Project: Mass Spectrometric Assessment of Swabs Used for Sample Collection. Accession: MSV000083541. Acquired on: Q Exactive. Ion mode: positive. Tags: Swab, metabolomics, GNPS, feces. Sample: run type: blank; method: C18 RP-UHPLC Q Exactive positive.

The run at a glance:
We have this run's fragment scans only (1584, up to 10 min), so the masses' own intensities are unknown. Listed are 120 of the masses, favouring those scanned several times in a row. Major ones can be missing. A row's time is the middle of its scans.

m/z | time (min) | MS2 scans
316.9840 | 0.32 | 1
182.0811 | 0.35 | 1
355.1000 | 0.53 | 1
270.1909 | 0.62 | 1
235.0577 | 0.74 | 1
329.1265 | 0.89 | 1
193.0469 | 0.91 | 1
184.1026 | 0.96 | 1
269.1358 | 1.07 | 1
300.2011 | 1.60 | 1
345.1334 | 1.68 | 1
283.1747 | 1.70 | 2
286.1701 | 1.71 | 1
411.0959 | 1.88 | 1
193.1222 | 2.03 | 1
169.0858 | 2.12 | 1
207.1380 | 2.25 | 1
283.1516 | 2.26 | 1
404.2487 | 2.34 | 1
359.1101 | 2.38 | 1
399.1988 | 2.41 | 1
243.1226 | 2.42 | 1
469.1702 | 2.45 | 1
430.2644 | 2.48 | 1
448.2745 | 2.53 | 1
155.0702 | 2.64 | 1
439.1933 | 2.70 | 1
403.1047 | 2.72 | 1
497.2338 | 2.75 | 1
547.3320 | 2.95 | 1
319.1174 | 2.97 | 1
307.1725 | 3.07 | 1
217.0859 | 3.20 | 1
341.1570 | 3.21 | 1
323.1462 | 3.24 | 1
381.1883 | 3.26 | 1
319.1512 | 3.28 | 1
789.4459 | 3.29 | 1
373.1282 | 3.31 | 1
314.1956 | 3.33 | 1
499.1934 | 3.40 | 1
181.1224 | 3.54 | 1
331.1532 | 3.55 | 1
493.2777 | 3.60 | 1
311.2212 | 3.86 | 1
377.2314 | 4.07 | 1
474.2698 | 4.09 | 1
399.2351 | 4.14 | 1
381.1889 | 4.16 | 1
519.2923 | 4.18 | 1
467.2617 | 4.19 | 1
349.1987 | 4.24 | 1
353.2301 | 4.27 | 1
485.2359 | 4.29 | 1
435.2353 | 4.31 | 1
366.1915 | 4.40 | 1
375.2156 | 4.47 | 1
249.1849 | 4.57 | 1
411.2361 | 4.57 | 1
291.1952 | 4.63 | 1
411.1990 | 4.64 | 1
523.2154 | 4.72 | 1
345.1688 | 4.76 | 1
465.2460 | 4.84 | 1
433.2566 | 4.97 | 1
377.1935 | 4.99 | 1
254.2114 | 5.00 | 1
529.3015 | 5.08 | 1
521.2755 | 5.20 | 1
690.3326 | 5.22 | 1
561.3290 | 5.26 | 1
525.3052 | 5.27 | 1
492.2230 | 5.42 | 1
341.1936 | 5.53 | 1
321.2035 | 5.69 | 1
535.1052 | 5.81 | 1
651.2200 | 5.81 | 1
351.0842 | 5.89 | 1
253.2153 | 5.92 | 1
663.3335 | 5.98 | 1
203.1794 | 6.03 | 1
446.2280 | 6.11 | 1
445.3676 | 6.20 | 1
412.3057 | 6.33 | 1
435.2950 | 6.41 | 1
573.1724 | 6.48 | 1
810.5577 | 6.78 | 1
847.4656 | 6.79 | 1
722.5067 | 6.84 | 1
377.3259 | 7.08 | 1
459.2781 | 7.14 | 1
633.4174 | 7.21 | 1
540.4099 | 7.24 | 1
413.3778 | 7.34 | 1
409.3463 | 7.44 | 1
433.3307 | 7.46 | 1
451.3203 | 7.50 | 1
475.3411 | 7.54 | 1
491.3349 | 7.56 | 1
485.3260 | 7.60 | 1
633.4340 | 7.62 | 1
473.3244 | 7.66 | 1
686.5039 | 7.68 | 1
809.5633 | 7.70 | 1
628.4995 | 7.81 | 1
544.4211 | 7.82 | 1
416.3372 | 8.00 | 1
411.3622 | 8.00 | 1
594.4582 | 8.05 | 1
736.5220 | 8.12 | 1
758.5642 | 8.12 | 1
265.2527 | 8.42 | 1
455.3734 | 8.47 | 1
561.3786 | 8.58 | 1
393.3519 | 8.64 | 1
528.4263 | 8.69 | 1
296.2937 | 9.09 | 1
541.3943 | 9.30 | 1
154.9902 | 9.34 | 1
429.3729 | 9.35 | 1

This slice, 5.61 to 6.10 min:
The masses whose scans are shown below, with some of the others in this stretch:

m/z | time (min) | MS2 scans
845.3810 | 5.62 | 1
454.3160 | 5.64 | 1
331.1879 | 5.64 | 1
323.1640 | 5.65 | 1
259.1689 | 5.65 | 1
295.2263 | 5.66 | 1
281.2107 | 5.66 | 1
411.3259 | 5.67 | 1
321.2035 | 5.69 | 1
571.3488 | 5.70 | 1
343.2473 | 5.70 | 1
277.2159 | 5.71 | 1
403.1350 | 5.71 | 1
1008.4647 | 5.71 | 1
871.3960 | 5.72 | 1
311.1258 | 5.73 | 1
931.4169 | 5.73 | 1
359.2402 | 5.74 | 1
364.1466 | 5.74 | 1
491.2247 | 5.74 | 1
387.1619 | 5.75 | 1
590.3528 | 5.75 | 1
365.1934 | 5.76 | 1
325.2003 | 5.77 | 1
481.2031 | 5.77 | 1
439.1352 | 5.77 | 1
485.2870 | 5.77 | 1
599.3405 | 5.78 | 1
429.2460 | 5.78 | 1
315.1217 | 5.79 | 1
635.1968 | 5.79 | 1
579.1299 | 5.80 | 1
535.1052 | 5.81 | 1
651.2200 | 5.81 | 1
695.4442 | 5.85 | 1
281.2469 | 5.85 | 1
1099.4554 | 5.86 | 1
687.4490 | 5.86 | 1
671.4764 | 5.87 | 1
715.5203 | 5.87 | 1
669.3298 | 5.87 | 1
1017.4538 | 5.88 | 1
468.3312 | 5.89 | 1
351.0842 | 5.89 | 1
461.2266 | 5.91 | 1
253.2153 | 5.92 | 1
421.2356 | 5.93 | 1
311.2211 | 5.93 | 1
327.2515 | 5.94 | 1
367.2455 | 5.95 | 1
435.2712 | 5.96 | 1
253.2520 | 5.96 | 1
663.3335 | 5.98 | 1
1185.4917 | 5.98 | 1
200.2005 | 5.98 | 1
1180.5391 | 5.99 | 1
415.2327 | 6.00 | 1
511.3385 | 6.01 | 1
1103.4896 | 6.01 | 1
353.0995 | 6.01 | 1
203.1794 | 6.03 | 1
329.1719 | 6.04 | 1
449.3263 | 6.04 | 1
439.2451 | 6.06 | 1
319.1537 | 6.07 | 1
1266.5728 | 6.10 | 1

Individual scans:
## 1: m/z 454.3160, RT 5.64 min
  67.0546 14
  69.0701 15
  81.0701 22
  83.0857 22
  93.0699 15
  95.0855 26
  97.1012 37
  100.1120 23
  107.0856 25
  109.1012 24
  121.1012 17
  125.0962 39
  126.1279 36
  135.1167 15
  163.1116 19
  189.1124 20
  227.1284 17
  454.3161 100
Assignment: Best ion formula, uncertain: C25H44NO6+. Estimated probability 0.77.
Fragment ions:
67.0546 C5H7+
69.0701 C5H9+
81.0701 C6H9+
83.0857 C6H11+
93.0699 C7H9+
95.0855 C7H11+
97.1012 C7H13+
100.1120 C6H14N+
107.0856 C8H11+
109.1012 C8H13+
121.1012 C9H13+
125.0962 C8H13O+
126.1279 C8H16N+
135.1167 C10H15+
163.1116 C11H15O+
189.1124 C9H17O4+
227.1284 C12H19O4+
454.3161 C25H44NO6+ (precursor)

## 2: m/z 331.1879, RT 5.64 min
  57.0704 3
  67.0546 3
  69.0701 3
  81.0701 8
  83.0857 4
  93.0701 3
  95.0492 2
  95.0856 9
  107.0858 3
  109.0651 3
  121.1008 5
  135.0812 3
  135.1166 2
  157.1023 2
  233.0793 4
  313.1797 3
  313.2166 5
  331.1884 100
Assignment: C18H28NaO4+; most likely C18H28O4 as [M+Na]+. No structure assigned. Estimated probability 0.94.
Candidates for C18H28O4 [M+Na]+, with the chance of each:
8-hydroxy-14-pentyl-1-oxacyclotetradec-5-yne-2,10-dione, CCCCCC1CCCC(=O)CC(O)CC#CCCC(=O)O1 14%
CCCCCC(O)C=CC1C(=O)C=CC1CCCCC(=O)O 6%
something else 80%
Fragment ions:
57.0704 C4H9+
67.0546 C5H7+
69.0701 C5H9+
81.0701 C6H9+
83.0857 C6H11+
93.0701 C7H9+
95.0492 C6H7O+
95.0856 C7H11+
107.0858 C8H11+
109.0651 C7H9O+
121.1008 C9H13+
135.0812 C9H11O+
135.1166 C10H15+
233.0793 C11H14NaO4+ loss of C7H14
331.1884 C18H28NaO4+ (precursor)

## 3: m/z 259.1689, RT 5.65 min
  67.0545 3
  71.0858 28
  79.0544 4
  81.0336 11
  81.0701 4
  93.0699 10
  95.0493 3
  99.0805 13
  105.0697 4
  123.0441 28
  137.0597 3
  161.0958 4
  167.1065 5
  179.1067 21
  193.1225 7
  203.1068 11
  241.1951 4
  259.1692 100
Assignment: The ion is C17H23O2+. Estimated probability 0.98.
Fragment ions:
67.0545 C5H7+
71.0858 C5H11+
79.0544 C6H7+
81.0336 C5H5O+
81.0701 C6H9+
93.0699 C7H9+
95.0493 C6H7O+
99.0805 C6H11O+
105.0697 C8H9+
123.0441 C7H7O2+
137.0597 C8H9O2+
161.0958 C11H13O+ loss of C6H10O
167.1065 C10H15O2+ loss of C7H8
179.1067 C11H15O2+ loss of C6H8
193.1225 C12H17O2+ loss of C5H6
203.1068 C13H15O2+ loss of C4H8
259.1692 C17H23O2+ (precursor)

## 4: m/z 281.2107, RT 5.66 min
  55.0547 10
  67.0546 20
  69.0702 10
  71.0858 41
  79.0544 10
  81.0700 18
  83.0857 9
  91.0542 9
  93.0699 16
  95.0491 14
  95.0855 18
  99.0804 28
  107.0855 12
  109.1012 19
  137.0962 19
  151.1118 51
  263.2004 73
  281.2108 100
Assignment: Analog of FA 18:2;O; mass difference -16.0313, -CH4. 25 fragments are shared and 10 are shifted. Formula C17H28O3, [M+H]+. The formula is firmer than the structure.
Fragment ions:
55.0547 C4H7+
67.0546 C5H7+
69.0702 C5H9+
71.0858 C5H11+
79.0544 C6H7+
81.0700 C6H9+
83.0857 C6H11+
91.0542 C7H7+
93.0699 C7H9+
95.0491 C6H7O+
95.0855 C7H11+
99.0804 C6H11O+
107.0855 C8H11+
109.1012 C8H13+
137.0962 C9H13O+
151.1118 C10H15O+
263.2004 C17H27O2+ loss of H2O
281.2108 C17H29O3+ (precursor)

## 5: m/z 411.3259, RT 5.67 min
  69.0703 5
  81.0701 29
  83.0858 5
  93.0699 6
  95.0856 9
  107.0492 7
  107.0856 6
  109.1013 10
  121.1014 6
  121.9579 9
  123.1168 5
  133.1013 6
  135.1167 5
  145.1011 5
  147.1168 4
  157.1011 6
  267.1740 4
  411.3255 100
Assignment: The ion is C28H43O2+. Estimated probability 0.96.
Fragment ions:
69.0703 C5H9+
81.0701 C6H9+
83.0858 C6H11+
93.0699 C7H9+
95.0856 C7H11+
107.0492 C7H7O+
107.0856 C8H11+
109.1013 C8H13+
121.1014 C9H13+
123.1168 C9H15+
133.1013 C10H13+
135.1167 C10H15+
145.1011 C11H13+
147.1168 C11H15+
157.1011 C12H13+
267.1740 C19H23O+
411.3255 C28H43O2+ (precursor)

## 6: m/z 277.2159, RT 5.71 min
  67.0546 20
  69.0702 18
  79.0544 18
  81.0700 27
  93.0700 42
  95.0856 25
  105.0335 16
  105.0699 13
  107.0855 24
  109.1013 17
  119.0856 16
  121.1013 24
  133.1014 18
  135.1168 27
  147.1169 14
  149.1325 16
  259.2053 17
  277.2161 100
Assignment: The ion is C18H29O2+. Estimated probability 1.00.
Fragment ions:
67.0546 C5H7+
69.0702 C5H9+
79.0544 C6H7+
81.0700 C6H9+
93.0700 C7H9+
95.0856 C7H11+
105.0335 C7H5O+
105.0699 C8H9+
107.0855 C8H11+
109.1013 C8H13+
119.0856 C9H11+
121.1013 C9H13+
133.1014 C10H13+
135.1168 C10H15+
147.1169 C11H15+
149.1325 C11H17+
259.2053 C18H27O+ loss of H2O
277.2161 C18H29O2+ (precursor)

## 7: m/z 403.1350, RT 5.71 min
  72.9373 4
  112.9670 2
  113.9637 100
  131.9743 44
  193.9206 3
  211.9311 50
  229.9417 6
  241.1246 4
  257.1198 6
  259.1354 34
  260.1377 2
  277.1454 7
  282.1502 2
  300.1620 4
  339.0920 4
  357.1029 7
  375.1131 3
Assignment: Likely iron adduct ion: FeC16H31N2O4S+. Estimated probability 0.83.

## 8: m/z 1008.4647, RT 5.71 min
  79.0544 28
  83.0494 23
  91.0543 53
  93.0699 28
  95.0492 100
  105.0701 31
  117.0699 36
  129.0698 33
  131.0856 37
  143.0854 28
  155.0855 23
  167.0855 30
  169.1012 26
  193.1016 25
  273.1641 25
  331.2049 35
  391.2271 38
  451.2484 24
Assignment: Small ions: 169.1012 C13H13+, 155.0855 C12H11+, 143.0854 C11H11+, 131.0856 C10H11+, 129.0698 C10H9+, 117.0699 C9H9+, 105.0701 C8H9+, 95.0492 C6H7O+, 93.0699 C7H9+, 91.0543 C7H7+, 83.0494 C5H7O+, 79.0544 C6H7+.

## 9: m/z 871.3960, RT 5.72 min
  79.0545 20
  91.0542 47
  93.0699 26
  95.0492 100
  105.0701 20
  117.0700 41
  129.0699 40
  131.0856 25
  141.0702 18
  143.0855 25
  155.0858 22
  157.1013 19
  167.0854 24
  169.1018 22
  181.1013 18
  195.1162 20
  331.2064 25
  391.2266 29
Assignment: Small ions: 169.1018 C13H13+, 157.1013 C12H13+, 155.0858 C12H11+, 143.0855 C11H11+, 141.0702 C11H9+, 131.0856 C10H11+, 129.0699 C10H9+, 117.0700 C9H9+, 105.0701 C8H9+, 95.0492 C6H7O+, 93.0699 C7H9+, 91.0542 C7H7+, 79.0545 C6H7+.

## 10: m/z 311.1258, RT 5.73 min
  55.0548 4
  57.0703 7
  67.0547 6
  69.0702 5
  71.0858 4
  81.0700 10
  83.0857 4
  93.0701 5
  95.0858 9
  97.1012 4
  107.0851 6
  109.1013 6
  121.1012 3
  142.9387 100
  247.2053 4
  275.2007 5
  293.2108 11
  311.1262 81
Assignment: Small ions: 109.1013 C8H13+, 107.0851 C8H11+, 95.0858 C7H11+, 81.0700 C6H9+, 69.0702 C5H9+, 67.0547 C5H7+, 57.0703 C4H9+.

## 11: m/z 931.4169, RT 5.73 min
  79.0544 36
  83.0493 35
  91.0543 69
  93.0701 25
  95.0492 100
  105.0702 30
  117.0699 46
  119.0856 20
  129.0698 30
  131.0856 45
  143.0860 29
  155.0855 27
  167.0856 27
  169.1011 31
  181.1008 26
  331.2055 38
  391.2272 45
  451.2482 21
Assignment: Small ions: 169.1011 C13H13+, 155.0855 C12H11+, 143.0860 C11H11+, 131.0856 C10H11+, 129.0698 C10H9+, 119.0856 C9H11+, 117.0699 C9H9+, 105.0702 C8H9+, 95.0492 C6H7O+, 93.0701 C7H9+, 91.0543 C7H7+, 83.0493 C5H7O+, 79.0544 C6H7+.

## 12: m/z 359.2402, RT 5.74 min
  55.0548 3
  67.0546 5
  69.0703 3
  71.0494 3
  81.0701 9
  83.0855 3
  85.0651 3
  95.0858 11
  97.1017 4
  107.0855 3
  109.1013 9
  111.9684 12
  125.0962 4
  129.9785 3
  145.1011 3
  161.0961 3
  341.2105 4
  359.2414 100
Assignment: Best ion formula, uncertain: C17H36NaO6+. This ion alone may not settle the call. Estimated probability 0.54.
Fragment ions:
55.0548 C4H7+
67.0546 C5H7+
69.0703 C5H9+
71.0494 C4H7O+
81.0701 C6H9+
83.0855 C6H11+
85.0651 C5H9O+
95.0858 C7H11+
97.1017 C7H13+
107.0855 C8H11+
109.1013 C8H13+
125.0962 C8H13O+
145.1011 C11H13+
161.0961 C11H13O+
359.2414 C17H36NaO6+ (precursor)

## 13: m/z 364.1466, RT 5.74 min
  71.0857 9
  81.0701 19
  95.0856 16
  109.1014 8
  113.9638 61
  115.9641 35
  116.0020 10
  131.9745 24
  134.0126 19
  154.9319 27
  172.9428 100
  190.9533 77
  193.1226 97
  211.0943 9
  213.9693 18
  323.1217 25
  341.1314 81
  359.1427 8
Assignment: Small ions: 109.1014 C8H13+, 95.0856 C7H11+, 81.0701 C6H9+, 71.0857 C5H11+.

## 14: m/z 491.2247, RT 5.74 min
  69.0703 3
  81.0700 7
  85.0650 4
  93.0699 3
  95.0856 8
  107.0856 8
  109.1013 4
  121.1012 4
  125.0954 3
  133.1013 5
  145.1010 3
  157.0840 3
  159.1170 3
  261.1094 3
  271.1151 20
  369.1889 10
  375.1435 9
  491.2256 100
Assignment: C24H36NaO9+; most likely C24H36O9 as [M+Na]+. No structure assigned. Estimated probability 0.84.
Fragment ions:
69.0703 C5H9+
81.0700 C6H9+
85.0650 C5H9O+
93.0699 C7H9+
95.0856 C7H11+
107.0856 C8H11+
109.1013 C8H13+
121.1012 C9H13+
125.0954 C8H13O+
133.1013 C10H13+
145.1010 C11H13+
157.0840 C6H14NaO3+
159.1170 C12H15+
261.1094 C13H18NaO4+
271.1151 C11H20NaO6+
369.1889 C17H30NaO7+
491.2256 C24H36NaO9+ (precursor)

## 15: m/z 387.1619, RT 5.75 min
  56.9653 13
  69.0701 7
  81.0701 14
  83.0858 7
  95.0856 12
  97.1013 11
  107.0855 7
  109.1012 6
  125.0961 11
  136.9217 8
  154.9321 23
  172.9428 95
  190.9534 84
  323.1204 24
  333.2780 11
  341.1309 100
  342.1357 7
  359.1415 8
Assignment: Small ions: 125.0961 C8H13O+, 109.1012 C8H13+, 107.0855 C8H11+, 97.1013 C7H13+, 95.0856 C7H11+, 83.0858 C6H11+, 81.0701 C6H9+, 69.0701 C5H9+.

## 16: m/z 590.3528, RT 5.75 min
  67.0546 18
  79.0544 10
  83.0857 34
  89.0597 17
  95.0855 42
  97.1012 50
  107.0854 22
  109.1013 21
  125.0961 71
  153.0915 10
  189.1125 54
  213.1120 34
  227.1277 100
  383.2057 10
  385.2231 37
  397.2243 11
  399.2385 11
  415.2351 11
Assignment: Best ion formula, uncertain: C29H52NO11+. This scan alone may not settle the call. Estimated probability 0.70.
Fragment ions:
67.0546 C5H7+
79.0544 C6H7+
83.0857 C6H11+
89.0597 C4H9O2+
95.0855 C7H11+
97.1012 C7H13+
107.0854 C8H11+
109.1013 C8H13+
125.0961 C8H13O+
153.0915 C9H13O2+
189.1125 C9H17O4+
213.1120 C11H17O4+
227.1277 C12H19O4+
383.2057 C20H31O7+
385.2231 C20H33O7+
399.2385 C21H35O7+

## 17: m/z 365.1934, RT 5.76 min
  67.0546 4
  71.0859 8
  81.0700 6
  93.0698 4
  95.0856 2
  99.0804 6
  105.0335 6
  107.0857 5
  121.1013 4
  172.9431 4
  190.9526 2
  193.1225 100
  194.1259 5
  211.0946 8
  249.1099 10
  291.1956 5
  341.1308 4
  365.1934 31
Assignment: Best ion formula, uncertain: C18H30NaO6+. This scan alone may not settle the call. Estimated probability 0.69.
Fragment ions:
71.0859 C5H11+
81.0700 C6H9+
99.0804 C6H11O+
105.0335 C7H5O+
107.0857 C8H11+
121.1013 C9H13+
193.1225 C12H17O2+
211.0946 C9H16NaO4+
249.1099 C12H18NaO4+
291.1956 C18H27O3+
365.1934 C18H30NaO6+ (precursor)

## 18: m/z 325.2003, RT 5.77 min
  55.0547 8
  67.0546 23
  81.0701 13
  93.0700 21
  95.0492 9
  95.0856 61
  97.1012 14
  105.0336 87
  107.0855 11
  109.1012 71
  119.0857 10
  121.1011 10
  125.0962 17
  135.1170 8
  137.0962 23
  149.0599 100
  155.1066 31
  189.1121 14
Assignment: Best ion formula, uncertain: C18H29O5+. Estimated probability 0.56.
Fragment ions:
55.0547 C4H7+
67.0546 C5H7+
81.0701 C6H9+
93.0700 C7H9+
95.0492 C6H7O+
95.0856 C7H11+
97.1012 C7H13+
105.0336 C7H5O+
107.0855 C8H11+
109.1012 C8H13+
119.0857 C9H11+
121.1011 C9H13+
125.0962 C8H13O+
135.1170 C10H15+
137.0962 C9H13O+
149.0599 C9H9O2+
155.1066 C9H15O2+
189.1121 C9H17O4+

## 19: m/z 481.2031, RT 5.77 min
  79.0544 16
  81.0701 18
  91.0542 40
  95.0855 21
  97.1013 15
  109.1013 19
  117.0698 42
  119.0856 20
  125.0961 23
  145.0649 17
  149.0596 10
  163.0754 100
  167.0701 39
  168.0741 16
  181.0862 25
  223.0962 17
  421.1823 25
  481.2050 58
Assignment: Precursor loses C2H4O2 to 421.1823. Formula candidates: C19H33N2O12+, score 0.54. The first would be C19H32N2O12 as [M+H]+. Under C19H33N2O12+: fragment formulas: 421.1823 C17H29N2O10+, 223.0962 C12H15O4+, 181.0862 C10H13O3+, 167.0701 C9H11O3+, 163.0754 C10H11O2+, 149.0596 C9H9O2+, 145.0649 C10H9O+, 125.0961 C8H13O+, 119.0856 C9H11+, 117.0698 C9H9+, 109.1013 C8H13+, 97.1013 C7H13+, 95.0855 C7H11+, 91.0542 C7H7+, 81.0701 C6H9+, 79.0544 C6H7+.

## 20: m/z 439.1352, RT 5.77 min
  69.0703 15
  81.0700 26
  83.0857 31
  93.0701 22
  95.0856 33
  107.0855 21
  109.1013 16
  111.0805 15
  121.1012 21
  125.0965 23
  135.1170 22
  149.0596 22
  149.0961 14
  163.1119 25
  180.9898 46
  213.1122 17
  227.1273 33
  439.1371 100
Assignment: Small ions: 163.1119 C11H15O+, 149.0961 C10H13O+, 135.1170 C10H15+, 125.0965 C8H13O+, 121.1012 C9H13+, 111.0805 C7H11O+, 109.1013 C8H13+, 107.0855 C8H11+, 95.0856 C7H11+, 93.0701 C7H9+, 83.0857 C6H11+, 81.0700 C6H9+, 69.0703 C5H9+. Formula candidates: C17H28O11P+, score 0.40; C22H24NaO8+, score 0.16.

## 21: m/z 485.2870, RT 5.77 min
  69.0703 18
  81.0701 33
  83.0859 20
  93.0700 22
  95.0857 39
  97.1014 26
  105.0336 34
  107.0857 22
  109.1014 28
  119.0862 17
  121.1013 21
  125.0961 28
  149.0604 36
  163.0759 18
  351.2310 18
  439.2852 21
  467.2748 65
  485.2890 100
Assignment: Best ion formula, uncertain: C27H42NaO6+. Estimated probability 0.59.
Fragment ions:
69.0703 C5H9+
81.0701 C6H9+
83.0859 C6H11+
93.0700 C7H9+
95.0857 C7H11+
97.1014 C7H13+
105.0336 C7H5O+
107.0857 C8H11+
109.1014 C8H13+
119.0862 C9H11+
121.1013 C9H13+
125.0961 C8H13O+
149.0604 C9H9O2+
163.0759 C10H11O2+
485.2890 C27H42NaO6+ (precursor)

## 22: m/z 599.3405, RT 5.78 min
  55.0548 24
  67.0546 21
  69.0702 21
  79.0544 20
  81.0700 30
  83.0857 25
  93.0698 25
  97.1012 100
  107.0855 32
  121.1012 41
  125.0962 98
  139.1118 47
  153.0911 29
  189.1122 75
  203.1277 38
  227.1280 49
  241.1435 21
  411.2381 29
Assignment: Best ion formula, uncertain: C31H51O11+. Estimated probability 0.61.
Fragment ions:
55.0548 C4H7+
67.0546 C5H7+
69.0702 C5H9+
79.0544 C6H7+
81.0700 C6H9+
83.0857 C6H11+
93.0698 C7H9+
97.1012 C7H13+
107.0855 C8H11+
121.1012 C9H13+
125.0962 C8H13O+
139.1118 C9H15O+
153.0911 C9H13O2+
189.1122 C9H17O4+
203.1277 C10H19O4+
227.1280 C12H19O4+
241.1435 C13H21O4+
411.2381 C22H35O7+

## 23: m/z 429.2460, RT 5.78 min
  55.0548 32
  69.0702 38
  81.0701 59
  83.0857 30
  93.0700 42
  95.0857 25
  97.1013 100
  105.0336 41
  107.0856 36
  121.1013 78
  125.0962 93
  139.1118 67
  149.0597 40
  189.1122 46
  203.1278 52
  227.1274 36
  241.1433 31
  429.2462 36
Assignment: The ion is C22H37O8+. Estimated probability 0.98.
Fragment ions:
55.0548 C4H7+
69.0702 C5H9+
81.0701 C6H9+
83.0857 C6H11+
93.0700 C7H9+
95.0857 C7H11+
97.1013 C7H13+
105.0336 C7H5O+
107.0856 C8H11+
121.1013 C9H13+
125.0962 C8H13O+
139.1118 C9H15O+
149.0597 C9H9O2+
189.1122 C9H17O4+
203.1278 C10H19O4+
227.1274 C12H19O4+
241.1433 C13H21O4+
429.2462 C22H37O8+ (precursor)

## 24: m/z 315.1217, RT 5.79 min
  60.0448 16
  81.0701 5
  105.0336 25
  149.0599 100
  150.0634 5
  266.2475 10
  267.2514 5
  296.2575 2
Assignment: Tentatively Diethylene glycol dibenzoate, O=C(OCCOCCOC(=O)c1ccccc1)c1ccccc1 (C18H18O5, [M+H]+). Estimated probability 0.57.
Candidates for C18H18O5 [M+H]+, with the chance of each:
Diethylene glycol dibenzoate, O=C(OCCOCCOC(=O)c1ccccc1)c1ccccc1 57%
something else 43%
Fragment ions:
81.0701 C6H9+
105.0336 C7H5O+
149.0599 C9H9O2+

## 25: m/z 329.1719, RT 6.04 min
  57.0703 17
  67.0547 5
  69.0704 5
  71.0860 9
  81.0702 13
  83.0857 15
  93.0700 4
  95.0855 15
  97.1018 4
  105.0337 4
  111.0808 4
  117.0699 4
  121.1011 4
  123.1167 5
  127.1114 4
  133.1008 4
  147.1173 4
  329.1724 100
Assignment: Best ion formula, uncertain: C18H26NaO4+. Estimated probability 0.51.
Fragment ions:
57.0703 C4H9+
67.0547 C5H7+
69.0704 C5H9+
71.0860 C5H11+
81.0702 C6H9+
83.0857 C6H11+
93.0700 C7H9+
95.0855 C7H11+
97.1018 C7H13+
105.0337 C7H5O+
111.0808 C7H11O+
117.0699 C9H9+
121.1011 C9H13+
123.1167 C9H15+
127.1114 C8H15O+
133.1008 C10H13+
147.1173 C11H15+
329.1724 C18H26NaO4+ (precursor)

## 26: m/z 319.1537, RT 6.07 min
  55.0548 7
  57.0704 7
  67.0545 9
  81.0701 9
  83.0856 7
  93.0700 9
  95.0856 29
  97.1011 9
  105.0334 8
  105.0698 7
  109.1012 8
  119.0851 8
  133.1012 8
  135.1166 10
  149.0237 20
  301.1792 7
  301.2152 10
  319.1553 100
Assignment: Best ion formula, uncertain: C18H23O5+. This scan alone may not settle the call. Estimated probability 0.90.
Fragment ions:
55.0548 C4H7+
57.0704 C4H9+
67.0545 C5H7+
81.0701 C6H9+
83.0856 C6H11+
93.0700 C7H9+
95.0856 C7H11+
97.1011 C7H13+
105.0334 C7H5O+
105.0698 C8H9+
109.1012 C8H13+
119.0851 C9H11+
133.1012 C10H13+
135.1166 C10H15+
149.0237 C8H5O3+
319.1553 C18H23O5+ (precursor)

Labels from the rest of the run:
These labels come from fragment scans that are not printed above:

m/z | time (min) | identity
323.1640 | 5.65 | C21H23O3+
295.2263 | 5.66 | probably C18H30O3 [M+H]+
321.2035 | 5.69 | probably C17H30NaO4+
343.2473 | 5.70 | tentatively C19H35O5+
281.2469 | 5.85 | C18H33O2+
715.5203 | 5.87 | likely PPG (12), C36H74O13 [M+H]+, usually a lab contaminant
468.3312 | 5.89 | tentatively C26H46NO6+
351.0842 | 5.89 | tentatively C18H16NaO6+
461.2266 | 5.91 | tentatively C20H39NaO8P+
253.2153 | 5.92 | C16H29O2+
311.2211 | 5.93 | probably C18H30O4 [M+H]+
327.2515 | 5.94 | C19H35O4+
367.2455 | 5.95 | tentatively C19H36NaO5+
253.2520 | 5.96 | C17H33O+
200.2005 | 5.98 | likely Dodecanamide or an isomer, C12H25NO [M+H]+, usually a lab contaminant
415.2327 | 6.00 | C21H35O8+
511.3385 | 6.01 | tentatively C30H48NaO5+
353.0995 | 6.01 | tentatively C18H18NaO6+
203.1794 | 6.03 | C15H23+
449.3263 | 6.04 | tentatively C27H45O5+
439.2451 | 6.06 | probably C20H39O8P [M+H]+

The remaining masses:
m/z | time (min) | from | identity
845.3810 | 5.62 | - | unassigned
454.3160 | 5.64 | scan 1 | tentatively C25H44NO6+
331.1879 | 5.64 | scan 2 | probably C18H28O4 [M+Na]+
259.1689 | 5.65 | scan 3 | C17H23O2+
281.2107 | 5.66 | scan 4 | probably C17H28O3 [M+H]+
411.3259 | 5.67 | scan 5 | C28H43O2+
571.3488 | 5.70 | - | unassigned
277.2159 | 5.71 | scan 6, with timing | probably [M+H-H2O]+ of the molecule that gives 295.2263 (C18H30O3)
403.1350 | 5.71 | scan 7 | probably an iron adduct ion
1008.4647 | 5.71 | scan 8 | unassigned
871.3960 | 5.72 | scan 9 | unassigned
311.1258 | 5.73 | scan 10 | unassigned
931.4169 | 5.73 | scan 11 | unassigned
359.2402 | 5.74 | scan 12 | tentatively C17H36NaO6+
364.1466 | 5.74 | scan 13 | unassigned
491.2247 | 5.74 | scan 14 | probably C24H36O9 [M+Na]+
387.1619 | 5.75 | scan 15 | unassigned
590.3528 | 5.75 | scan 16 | tentatively C29H52NO11+
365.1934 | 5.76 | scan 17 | tentatively C18H30NaO6+
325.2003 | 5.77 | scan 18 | tentatively C18H29O5+
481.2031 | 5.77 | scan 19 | unassigned
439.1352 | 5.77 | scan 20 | unassigned
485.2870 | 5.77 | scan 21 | tentatively C27H42NaO6+
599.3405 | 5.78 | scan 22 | tentatively C31H51O11+
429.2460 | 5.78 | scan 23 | C22H37O8+
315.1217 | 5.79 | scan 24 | tentatively Diethylene glycol dibenzoate, C18H18O5 [M+H]+, usually a lab contaminant
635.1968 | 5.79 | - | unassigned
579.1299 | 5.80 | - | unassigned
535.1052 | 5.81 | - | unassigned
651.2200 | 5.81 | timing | probably [2M+Na]+ of the molecule that gives 315.1217 (tentatively Diethylene glycol dibenzoate), usually a lab contaminant
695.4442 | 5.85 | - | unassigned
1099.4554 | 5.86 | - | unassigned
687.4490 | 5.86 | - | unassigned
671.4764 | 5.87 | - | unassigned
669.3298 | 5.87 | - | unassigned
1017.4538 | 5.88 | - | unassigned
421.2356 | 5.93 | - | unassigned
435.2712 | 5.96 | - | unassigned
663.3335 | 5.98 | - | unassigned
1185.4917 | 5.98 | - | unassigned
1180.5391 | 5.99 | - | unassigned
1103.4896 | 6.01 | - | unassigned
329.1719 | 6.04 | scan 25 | tentatively C18H26NaO4+
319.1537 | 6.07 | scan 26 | tentatively C18H23O5+
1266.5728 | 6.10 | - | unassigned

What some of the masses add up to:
- At 5.66 min, 2 masses probably come from one molecule, C18H30O3: 295.2263 [M+H]+ and 277.2159 [M+H-H2O]+.
- At 5.79 min, 2 masses probably come from one molecule, tentatively Diethylene glycol dibenzoate (C18H18O5), usually a lab contaminant: 315.1217 [M+H]+ and 651.2200 [2M+Na]+.